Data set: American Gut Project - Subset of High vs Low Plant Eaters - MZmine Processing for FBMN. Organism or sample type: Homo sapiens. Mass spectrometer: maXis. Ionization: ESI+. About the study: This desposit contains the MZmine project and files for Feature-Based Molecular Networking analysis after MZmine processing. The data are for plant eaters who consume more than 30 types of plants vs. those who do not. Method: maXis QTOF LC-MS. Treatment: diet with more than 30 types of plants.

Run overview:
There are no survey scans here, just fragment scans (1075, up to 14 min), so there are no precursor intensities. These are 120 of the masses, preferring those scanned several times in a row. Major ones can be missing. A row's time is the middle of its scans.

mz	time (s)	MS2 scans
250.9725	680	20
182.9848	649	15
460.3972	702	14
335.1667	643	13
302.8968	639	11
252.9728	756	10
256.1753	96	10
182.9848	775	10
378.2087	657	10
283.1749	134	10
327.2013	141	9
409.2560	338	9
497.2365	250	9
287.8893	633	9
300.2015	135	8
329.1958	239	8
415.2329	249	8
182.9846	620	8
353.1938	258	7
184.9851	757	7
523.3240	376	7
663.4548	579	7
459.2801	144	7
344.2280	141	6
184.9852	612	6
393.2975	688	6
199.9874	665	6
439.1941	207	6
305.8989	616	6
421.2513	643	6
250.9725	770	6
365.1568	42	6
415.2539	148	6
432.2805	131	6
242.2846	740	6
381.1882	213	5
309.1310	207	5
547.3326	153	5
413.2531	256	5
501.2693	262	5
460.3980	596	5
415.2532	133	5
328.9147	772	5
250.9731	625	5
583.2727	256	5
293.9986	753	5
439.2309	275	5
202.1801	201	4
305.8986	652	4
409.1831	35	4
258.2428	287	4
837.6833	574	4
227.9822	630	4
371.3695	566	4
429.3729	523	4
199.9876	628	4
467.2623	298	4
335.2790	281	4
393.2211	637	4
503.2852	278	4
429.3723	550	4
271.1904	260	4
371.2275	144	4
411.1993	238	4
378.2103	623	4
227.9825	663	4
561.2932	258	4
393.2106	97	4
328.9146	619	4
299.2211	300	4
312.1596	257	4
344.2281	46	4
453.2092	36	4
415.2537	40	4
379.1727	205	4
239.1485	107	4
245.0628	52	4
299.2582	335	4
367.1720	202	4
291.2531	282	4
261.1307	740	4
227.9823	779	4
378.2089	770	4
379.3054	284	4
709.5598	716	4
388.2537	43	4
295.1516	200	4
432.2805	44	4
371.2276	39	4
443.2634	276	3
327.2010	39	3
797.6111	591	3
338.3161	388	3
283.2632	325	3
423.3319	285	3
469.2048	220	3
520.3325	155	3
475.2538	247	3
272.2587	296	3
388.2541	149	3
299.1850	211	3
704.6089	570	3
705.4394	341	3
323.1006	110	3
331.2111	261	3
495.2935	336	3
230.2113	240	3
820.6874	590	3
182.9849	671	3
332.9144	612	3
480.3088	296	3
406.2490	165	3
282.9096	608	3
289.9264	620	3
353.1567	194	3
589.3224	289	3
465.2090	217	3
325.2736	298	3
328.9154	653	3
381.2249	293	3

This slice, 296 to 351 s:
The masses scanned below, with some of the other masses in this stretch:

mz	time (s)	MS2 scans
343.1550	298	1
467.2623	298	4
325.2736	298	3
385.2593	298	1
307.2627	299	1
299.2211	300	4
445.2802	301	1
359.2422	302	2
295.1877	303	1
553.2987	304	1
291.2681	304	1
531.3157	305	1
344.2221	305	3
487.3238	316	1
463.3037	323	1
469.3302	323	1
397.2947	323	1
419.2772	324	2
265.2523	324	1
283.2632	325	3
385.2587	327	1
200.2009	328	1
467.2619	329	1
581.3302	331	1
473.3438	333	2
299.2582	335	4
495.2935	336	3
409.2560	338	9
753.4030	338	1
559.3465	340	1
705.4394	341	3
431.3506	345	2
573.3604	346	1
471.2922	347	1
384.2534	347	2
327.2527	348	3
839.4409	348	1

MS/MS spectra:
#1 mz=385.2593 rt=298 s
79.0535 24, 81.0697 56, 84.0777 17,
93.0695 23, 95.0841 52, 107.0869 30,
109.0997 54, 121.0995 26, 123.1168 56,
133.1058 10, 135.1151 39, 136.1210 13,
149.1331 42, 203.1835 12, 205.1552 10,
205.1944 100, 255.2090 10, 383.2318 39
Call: Ion C21H37O6+, likely [M+H]+ of C21H36O6; structure open. (p = 0.74).
Assigned peaks: 255.2090 = C19H27+ | 205.1944 = C15H25+ | 135.1151 = C10H15+ | 123.1168 = C9H15+ | 121.0995 = C9H13+ | 109.0997 = C8H13+ | 95.0841 = C7H11+ | 93.0695 = C7H9+ | 81.0697 = C6H9+ | 79.0535 = C6H7+

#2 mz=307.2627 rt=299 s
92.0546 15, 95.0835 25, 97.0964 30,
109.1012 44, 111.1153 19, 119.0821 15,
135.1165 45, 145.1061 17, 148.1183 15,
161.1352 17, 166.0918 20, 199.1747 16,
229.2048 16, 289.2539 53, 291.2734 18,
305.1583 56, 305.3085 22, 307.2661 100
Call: Small ions: 135.1165 C10H15+, 111.1153 C8H15+, 109.1012 C8H13+. No confident formula. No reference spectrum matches.

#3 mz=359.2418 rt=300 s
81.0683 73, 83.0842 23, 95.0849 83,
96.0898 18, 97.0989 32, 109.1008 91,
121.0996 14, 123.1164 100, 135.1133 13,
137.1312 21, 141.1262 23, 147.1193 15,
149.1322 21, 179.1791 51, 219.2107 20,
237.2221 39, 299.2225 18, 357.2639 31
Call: Ion C19H35O6+, likely [M+H]+ of C19H34O6; structure open. (p = 0.92).
Assigned peaks: 219.2107 = C16H27+ | 179.1791 = C13H23+ | 149.1322 = C11H17+ | 141.1262 = C9H17O+ | 137.1312 = C10H17+ | 123.1164 = C9H15+ | 121.0996 = C9H13+ | 109.1008 = C8H13+ | 95.0849 = C7H11+ | 83.0842 = C6H11+

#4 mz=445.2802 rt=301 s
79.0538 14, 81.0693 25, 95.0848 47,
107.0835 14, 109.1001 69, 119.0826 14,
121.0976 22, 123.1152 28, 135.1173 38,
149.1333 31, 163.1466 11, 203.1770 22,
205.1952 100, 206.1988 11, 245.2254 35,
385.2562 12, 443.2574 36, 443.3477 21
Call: Ion C23H41O8+, likely [M+H]+ of C23H40O8; structure open. (p = 0.89).
Assigned peaks: 385.2562 = C21H37O6+ loss of C2H4O2 | 245.2254 = C18H29+ | 205.1952 = C15H25+ | 163.1466 = C12H19+ | 123.1152 = C9H15+ | 109.1001 = C8H13+ | 95.0848 = C7H11+ | 81.0693 = C6H9+ | 79.0538 = C6H7+

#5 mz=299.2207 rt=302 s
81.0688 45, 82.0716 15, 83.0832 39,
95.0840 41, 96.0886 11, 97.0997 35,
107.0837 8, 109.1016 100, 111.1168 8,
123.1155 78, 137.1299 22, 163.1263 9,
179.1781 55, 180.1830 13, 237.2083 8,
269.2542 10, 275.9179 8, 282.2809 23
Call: Tentative composition C17H31O4+. A better scan would help confirm this. (p = 0.81).
Assigned peaks: 179.1781 = C13H23+ | 123.1155 = C9H15+ | 111.1168 = C8H15+ | 97.0997 = C7H13+ | 95.0840 = C7H11+ | 81.0688 = C6H9+

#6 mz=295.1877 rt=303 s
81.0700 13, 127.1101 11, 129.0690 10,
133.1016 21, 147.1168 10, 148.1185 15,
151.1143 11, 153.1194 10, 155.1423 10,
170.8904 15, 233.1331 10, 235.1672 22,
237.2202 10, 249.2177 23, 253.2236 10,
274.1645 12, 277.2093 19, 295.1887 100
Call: Small ions: 81.0700 C6H9+. No confident formula. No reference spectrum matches.

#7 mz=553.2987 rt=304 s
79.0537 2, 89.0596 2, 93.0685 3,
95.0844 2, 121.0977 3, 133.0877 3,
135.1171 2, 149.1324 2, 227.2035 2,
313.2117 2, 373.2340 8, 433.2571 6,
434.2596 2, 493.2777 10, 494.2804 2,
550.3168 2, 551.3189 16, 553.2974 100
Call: Ion C27H46NaO10+, likely [M+Na]+ of C27H46O10; structure open. This ion alone may not settle the call. (p = 0.82).
Assigned peaks: 553.2974 = C27H46NaO10+ precursor | 493.2777 = C27H41O8+ | 433.2571 = C25H37O6+ | 373.2340 = C21H34NaO4+ | 313.2117 = C19H30NaO2+ | 149.1324 = C11H17+ | 95.0844 = C7H11+ | 93.0685 = C7H9+ | 89.0596 = C4H9O2+ | 79.0537 = C6H7+

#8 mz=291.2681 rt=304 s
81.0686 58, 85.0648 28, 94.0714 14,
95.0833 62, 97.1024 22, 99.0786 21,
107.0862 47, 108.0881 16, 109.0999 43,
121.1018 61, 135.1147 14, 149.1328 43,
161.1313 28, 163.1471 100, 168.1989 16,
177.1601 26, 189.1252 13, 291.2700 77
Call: Small ions: 163.1471 C12H19+, 161.1313 C12H17+, 109.0999 C8H13+, 85.0648 C5H9O+, 81.0686 C6H9+. No confident formula. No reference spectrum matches.

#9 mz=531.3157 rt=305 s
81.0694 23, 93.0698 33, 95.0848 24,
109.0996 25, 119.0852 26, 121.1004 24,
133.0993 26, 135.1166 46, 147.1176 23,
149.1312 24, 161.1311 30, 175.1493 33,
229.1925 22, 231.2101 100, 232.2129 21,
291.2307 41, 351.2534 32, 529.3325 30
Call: Elutes with scan 7, and the two masses fit one molecule, C27H46O10, as [M+Na]+ there and [M+H]+ here. That would make the ion C27H47O10+.
Assigned peaks: 291.2307 = C19H31O2+ | 231.2101 = C17H27+ | 229.1925 = C17H25+ | 161.1311 = C12H17+ | 149.1312 = C11H17+ | 135.1166 = C10H15+ | 121.1004 = C9H13+ | 119.0852 = C9H11+ | 109.0996 = C8H13+ | 95.0848 = C7H11+ | 93.0698 = C7H9+ | 81.0694 = C6H9+

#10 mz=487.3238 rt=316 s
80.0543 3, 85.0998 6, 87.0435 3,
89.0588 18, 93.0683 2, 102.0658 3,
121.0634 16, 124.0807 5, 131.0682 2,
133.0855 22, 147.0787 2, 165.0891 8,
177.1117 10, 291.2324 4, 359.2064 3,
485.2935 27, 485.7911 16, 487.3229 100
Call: Small ions: 133.0855 C6H13O3+, 89.0588 C4H9O2+, 87.0435 C4H7O2+, 85.0998 C6H13+. Commonly read as 133.0855 (polyethylene glycol unit), 89.0588 (polyethylene glycol unit), though other structures fit. No confident formula. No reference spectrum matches.

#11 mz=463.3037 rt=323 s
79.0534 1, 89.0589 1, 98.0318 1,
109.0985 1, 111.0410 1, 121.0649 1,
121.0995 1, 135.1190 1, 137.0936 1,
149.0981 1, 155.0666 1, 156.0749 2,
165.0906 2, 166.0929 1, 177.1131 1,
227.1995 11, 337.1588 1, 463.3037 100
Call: Small ions: 121.0649 C8H9O+, 89.0589 C4H9O2+, 79.0534 C6H7+. No confident formula. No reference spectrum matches.

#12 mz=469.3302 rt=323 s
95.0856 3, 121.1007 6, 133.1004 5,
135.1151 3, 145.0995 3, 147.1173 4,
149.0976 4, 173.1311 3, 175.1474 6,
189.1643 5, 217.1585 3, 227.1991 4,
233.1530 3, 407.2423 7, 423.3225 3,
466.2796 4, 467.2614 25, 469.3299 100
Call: Ion formula C30H45O4+; adduct and structure open.

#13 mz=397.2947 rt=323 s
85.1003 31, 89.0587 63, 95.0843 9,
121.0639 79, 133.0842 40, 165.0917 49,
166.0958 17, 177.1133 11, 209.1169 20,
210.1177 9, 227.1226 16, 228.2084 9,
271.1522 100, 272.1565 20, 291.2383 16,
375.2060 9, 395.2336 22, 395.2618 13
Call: [M+H]+ of C23H40O5; a weak lead is CCCCCCC(C)(C)c1ccc(OCCOCCOCCOCCO)cc1 or something close to it. (p = 0.51).
Candidates for C23H40O5 [M+H]+, with the chance of each: 0.38 CCCCCCC(C)(C)c1ccc(OCCOCCOCCOCCO)cc1 | 0.05 CCCC(C)(CC(C)C)c1ccc(OCCOCCOCCOCCO)cc1 | 0.04 CCC(C)CCC(CC)c1ccc(OCCOCCOCCOCCO)cc1 | 0.53 not listed
Assigned peaks: 271.1522 = C14H23O5+ | 209.1169 = C12H17O3+ | 121.0639 = C8H9O+ | 95.0843 = C7H11+ | 85.1003 = C6H13+

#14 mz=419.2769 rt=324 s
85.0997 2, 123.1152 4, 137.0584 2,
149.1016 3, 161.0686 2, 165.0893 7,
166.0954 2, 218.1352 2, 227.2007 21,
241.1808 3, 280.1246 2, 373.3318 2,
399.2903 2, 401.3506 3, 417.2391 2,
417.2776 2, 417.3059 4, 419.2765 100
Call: Comes out with scan 13, and together they fit one molecule, C23H40O5, as [M+H]+ there and [M+Na]+ here. [M+Na]+ of C23H40O5; a weak lead is CCCCCCC(C)(C)c1ccc(OCCOCCOCCOCCO)cc1 or something close to it. This ion alone may not settle the call. (p = 0.50).
Assigned peaks: 419.2765 = C23H40NaO5+ precursor | 227.2007 = C14H27O2+ | 165.0893 = C10H13O2+ | 137.0584 = C8H9O2+ | 123.1152 = C9H15+

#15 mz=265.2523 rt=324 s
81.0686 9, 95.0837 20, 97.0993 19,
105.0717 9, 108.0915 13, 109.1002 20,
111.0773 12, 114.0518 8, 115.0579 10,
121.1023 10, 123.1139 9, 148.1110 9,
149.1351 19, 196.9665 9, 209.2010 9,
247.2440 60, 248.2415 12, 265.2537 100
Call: Small ions: 109.1002 C8H13+, 81.0686 C6H9+. No confident formula. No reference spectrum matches.

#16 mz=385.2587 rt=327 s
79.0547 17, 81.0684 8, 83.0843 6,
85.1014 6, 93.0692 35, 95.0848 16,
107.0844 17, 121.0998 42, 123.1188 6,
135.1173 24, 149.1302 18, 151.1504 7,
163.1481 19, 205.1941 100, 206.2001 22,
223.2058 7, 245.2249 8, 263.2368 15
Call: Ion C21H37O6+, likely [M+H]+ of C21H36O6; structure open. (p = 0.83).
Assigned peaks: 263.2368 = C18H31O+ | 245.2249 = C18H29+ | 205.1941 = C15H25+ | 163.1481 = C12H19+ | 121.0998 = C9H13+ | 107.0844 = C8H11+ | 95.0848 = C7H11+ | 93.0692 = C7H9+ | 85.1014 = C6H13+ | 83.0843 = C6H11+ | 79.0547 = C6H7+

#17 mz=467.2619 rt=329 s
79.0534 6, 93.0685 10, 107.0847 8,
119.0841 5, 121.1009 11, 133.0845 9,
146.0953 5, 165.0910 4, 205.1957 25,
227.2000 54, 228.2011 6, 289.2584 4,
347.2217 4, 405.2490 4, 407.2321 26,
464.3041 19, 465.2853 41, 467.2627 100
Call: Small ions: 165.0910 C10H13O2+, 146.0953 C10H12N+, 121.1009 C9H13+, 119.0841 C9H11+, 107.0847 C8H11+, 93.0685 C7H9+, 79.0534 C6H7+. No confident formula. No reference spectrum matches.

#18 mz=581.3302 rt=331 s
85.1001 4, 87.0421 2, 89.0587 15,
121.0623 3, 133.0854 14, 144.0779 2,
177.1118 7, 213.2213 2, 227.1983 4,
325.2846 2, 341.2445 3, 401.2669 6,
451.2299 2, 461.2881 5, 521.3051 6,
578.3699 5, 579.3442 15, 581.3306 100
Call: Losses from the precursor: C2H4O2 to 521.3051, C6H12O6 to 401.2669. Small ions: 133.0854 C6H13O3+, 89.0587 C4H9O2+, 85.1001 C6H13+. Commonly read as 133.0854 (polyethylene glycol unit), 89.0587 (polyethylene glycol unit), though other structures fit. No confident formula. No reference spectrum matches.

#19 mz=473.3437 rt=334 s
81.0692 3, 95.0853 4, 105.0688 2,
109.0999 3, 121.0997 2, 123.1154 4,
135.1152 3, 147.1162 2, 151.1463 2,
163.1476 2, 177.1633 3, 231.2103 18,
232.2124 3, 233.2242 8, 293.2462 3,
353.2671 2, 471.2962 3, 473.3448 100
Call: Small ions: 163.1476 C12H19+, 147.1162 C11H15+, 123.1154 C9H15+, 121.0997 C9H13+, 109.0999 C8H13+, 105.0688 C8H9+, 95.0853 C7H11+, 81.0692 C6H9+. Tentative formulas, best first: C33H45O2+, score 0.11. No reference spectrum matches.

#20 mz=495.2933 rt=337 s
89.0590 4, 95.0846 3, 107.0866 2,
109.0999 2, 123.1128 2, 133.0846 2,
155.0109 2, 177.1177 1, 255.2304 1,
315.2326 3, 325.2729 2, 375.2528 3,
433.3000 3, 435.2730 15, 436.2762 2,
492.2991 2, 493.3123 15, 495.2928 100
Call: Tentative composition C25H44NaO8+. A better scan would help confirm this. (p = 0.79).
Assigned peaks: 495.2928 = C25H44NaO8+ precursor | 435.2730 = C25H39O6+ | 375.2528 = C23H35O4+ | 325.2729 = C20H37O3+ | 255.2304 = C16H31O2+ | 133.0846 = C6H13O3+ | 109.0999 = C8H13+ | 95.0846 = C7H11+ | 89.0590 = C4H9O2+

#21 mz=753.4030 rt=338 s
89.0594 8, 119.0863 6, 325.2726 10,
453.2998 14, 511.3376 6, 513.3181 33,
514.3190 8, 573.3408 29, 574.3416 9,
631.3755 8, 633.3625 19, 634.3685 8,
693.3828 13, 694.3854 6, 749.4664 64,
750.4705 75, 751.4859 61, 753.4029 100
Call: Small ions: 89.0594 C4H9O2+. No confident formula. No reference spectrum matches.

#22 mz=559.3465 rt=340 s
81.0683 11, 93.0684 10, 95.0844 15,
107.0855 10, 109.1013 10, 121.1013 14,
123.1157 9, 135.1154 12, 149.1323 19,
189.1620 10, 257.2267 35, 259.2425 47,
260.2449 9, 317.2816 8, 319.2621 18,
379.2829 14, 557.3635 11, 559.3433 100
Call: Tentative composition C27H52NaO10+. This ion alone may not settle the call.

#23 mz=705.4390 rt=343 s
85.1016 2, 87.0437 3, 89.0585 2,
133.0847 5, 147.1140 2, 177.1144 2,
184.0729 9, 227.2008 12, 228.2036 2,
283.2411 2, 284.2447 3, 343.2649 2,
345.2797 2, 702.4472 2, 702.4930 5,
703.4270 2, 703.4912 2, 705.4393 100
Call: Small ions: 89.0585 C4H9O2+, 87.0437 C4H7O2+, 85.1016 C6H13+. Commonly read as 89.0585 (polyethylene glycol unit), though other structures fit. No confident formula. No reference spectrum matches.

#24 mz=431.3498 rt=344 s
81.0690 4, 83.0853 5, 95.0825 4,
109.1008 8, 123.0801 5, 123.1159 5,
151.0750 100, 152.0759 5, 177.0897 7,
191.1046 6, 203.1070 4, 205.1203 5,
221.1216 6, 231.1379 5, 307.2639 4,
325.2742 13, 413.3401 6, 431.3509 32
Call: Tentative composition C28H47O3+. (p = 0.54).
Assigned peaks: 431.3509 = C28H47O3+ precursor | 413.3401 = C28H45O2+ loss of H2O | 231.1379 = C15H19O2+ | 205.1203 = C13H17O2+ | 191.1046 = C12H15O2+ | 177.0897 = C11H13O2+ | 151.0750 = C9H11O2+ | 123.1159 = C9H15+ | 123.0801 = C8H11O+ | 109.1008 = C8H13+ | 83.0853 = C6H11+

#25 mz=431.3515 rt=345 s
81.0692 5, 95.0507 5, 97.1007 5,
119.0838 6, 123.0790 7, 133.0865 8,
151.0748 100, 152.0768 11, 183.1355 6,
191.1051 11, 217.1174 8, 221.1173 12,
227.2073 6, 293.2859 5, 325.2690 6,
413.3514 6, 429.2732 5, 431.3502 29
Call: Ion formula C28H47O3+; adduct and structure open. (p = 0.93).
Assigned peaks: 431.3502 = C28H47O3+ precursor | 221.1173 = C13H17O3+ | 191.1051 = C12H15O2+ | 151.0748 = C9H11O2+ | 123.0790 = C8H11O+ | 97.1007 = C7H13+ | 81.0692 = C6H9+

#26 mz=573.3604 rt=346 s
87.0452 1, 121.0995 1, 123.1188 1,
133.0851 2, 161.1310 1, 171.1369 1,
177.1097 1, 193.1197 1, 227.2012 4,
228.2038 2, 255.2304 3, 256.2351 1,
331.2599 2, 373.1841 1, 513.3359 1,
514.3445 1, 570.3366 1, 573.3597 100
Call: Losses from the precursor: C2H4O2 to 513.3359. Small ions: 161.1310 C12H17+. No confident formula. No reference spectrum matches.

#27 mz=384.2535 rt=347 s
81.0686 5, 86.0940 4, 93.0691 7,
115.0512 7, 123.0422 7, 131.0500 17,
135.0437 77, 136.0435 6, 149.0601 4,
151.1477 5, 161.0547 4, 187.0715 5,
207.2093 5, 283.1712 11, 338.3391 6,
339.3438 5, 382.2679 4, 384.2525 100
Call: Ion formula C24H34NO3+; adduct and structure open. (p = 1.00). Likely class: Benzodioxoles.
Assigned peaks: 384.2525 = C24H34NO3+ precursor | 207.2093 = C15H27+ | 151.1477 = C11H19+ | 135.0437 = C8H7O2+ | 93.0691 = C7H9+ | 81.0686 = C6H9+

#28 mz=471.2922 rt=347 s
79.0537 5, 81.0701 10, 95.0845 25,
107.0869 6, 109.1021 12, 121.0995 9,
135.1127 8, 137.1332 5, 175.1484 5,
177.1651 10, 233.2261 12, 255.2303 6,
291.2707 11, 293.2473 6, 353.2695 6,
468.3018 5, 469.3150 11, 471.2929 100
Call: Small ions: 95.0845 C7H11+, 81.0701 C6H9+, 79.0537 C6H7+. No confident formula. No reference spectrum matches.

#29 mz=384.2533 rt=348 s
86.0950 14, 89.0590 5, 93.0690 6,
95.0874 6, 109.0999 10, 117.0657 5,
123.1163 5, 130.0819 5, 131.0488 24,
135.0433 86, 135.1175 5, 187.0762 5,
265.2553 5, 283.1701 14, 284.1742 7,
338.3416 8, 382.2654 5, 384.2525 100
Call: [M+H]+ of C24H33NO3; probably guineensine, CC(C)CNC(=O)C=CC=CCCCCCCC=Cc1ccc2c(c1)OCO2 or a near isomer. (p = 0.89). Likely class: Benzodioxoles.
Candidates for C24H33NO3 [M+H]+, with the chance of each: 0.21 guineensine, CC(C)CNC(=O)C=CC=CCCCCCCC=Cc1ccc2c(c1)OCO2 | 0.79 not listed
Assigned peaks: 384.2525 = C24H34NO3+ precursor | 135.0433 = C8H7O2+ | 131.0488 = C9H7O+ | 123.1163 = C9H15+ | 109.0999 = C8H13+ | 93.0690 = C7H9+ | 86.0950 = C5H12N+

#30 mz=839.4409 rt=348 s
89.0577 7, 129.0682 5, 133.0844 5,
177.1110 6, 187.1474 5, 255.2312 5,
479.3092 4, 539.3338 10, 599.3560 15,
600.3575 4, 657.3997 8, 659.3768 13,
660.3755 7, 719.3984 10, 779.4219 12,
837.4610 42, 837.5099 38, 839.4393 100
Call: Losses from the precursor: C6H12O6 to 659.3768. No confident formula. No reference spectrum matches.

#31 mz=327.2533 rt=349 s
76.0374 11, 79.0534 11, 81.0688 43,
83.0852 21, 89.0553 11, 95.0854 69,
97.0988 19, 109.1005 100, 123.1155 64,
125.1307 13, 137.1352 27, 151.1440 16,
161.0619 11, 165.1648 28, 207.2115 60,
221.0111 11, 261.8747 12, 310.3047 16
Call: Ion formula C19H35O4+; adduct and structure open. (p = 0.99).
Assigned peaks: 123.1155 = C9H15+ | 109.1005 = C8H13+ | 95.0854 = C7H11+ | 83.0852 = C6H11+ | 81.0688 = C6H9+ | 79.0534 = C6H7+

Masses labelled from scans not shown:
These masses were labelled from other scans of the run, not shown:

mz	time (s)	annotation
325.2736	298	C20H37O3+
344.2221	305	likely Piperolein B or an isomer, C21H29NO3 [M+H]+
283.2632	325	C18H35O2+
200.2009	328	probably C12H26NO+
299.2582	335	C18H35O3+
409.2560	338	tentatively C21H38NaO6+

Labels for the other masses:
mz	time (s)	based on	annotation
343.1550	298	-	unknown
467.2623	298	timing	probably [M+Na]+ of the molecule that gives 445.2802 (C23H40O8)
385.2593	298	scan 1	probably C21H36O6 [M+H]+
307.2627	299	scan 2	unknown
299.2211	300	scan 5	tentatively C17H31O4+
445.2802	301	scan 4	probably C23H40O8 [M+H]+
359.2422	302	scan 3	probably C19H34O6 [M+H]+
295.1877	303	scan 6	unknown
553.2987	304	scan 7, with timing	probably [M+Na]+ of the molecule that gives 531.3157 (C27H46O10)
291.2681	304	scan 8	unknown
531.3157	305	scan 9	probably C27H46O10 [M+H]+
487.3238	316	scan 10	unknown
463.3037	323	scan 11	unknown
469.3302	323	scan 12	probably C30H45O4+
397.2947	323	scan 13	tentatively CCCCCCC(C)(C)c1ccc(OCCOCCOCCOCCO)cc1 or an isomer, C23H40O5 [M+H]+, usually a lab contaminant
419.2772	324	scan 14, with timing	probably [M+Na]+ of the molecule that gives 397.2947 (tentatively CCCCCCC(C)(C)c1ccc(OCCOCCOCCOCCO)cc1 or an isomer), usually a lab contaminant
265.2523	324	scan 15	unknown
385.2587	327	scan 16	probably C21H36O6 [M+H]+
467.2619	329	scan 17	unknown
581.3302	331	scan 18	unknown
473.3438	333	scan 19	unknown
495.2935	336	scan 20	tentatively C25H44NaO8+
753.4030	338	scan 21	unknown
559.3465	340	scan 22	tentatively C27H52NaO10+
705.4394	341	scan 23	unknown
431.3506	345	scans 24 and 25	tentatively C28H47O3+
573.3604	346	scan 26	unknown
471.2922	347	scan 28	unknown
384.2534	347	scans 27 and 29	likely guineensine or an isomer, C24H33NO3 [M+H]+
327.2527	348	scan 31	C19H35O4+
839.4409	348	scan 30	unknown

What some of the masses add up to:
- At 301 s, 2 masses probably come from one molecule, C23H40O8: 445.2802 [M+H]+ and 467.2623 [M+Na]+.
- At 305 s, 2 masses probably come from one molecule, C27H46O10: 531.3157 [M+H]+ and 553.2987 [M+Na]+.
- At 323 s, 2 masses probably come from one molecule, tentatively CCCCCCC(C)(C)c1ccc(OCCOCCOCCOCCO)cc1 or an isomer (C23H40O5), usually a lab contaminant: 397.2947 [M+H]+ and 419.2772 [M+Na]+.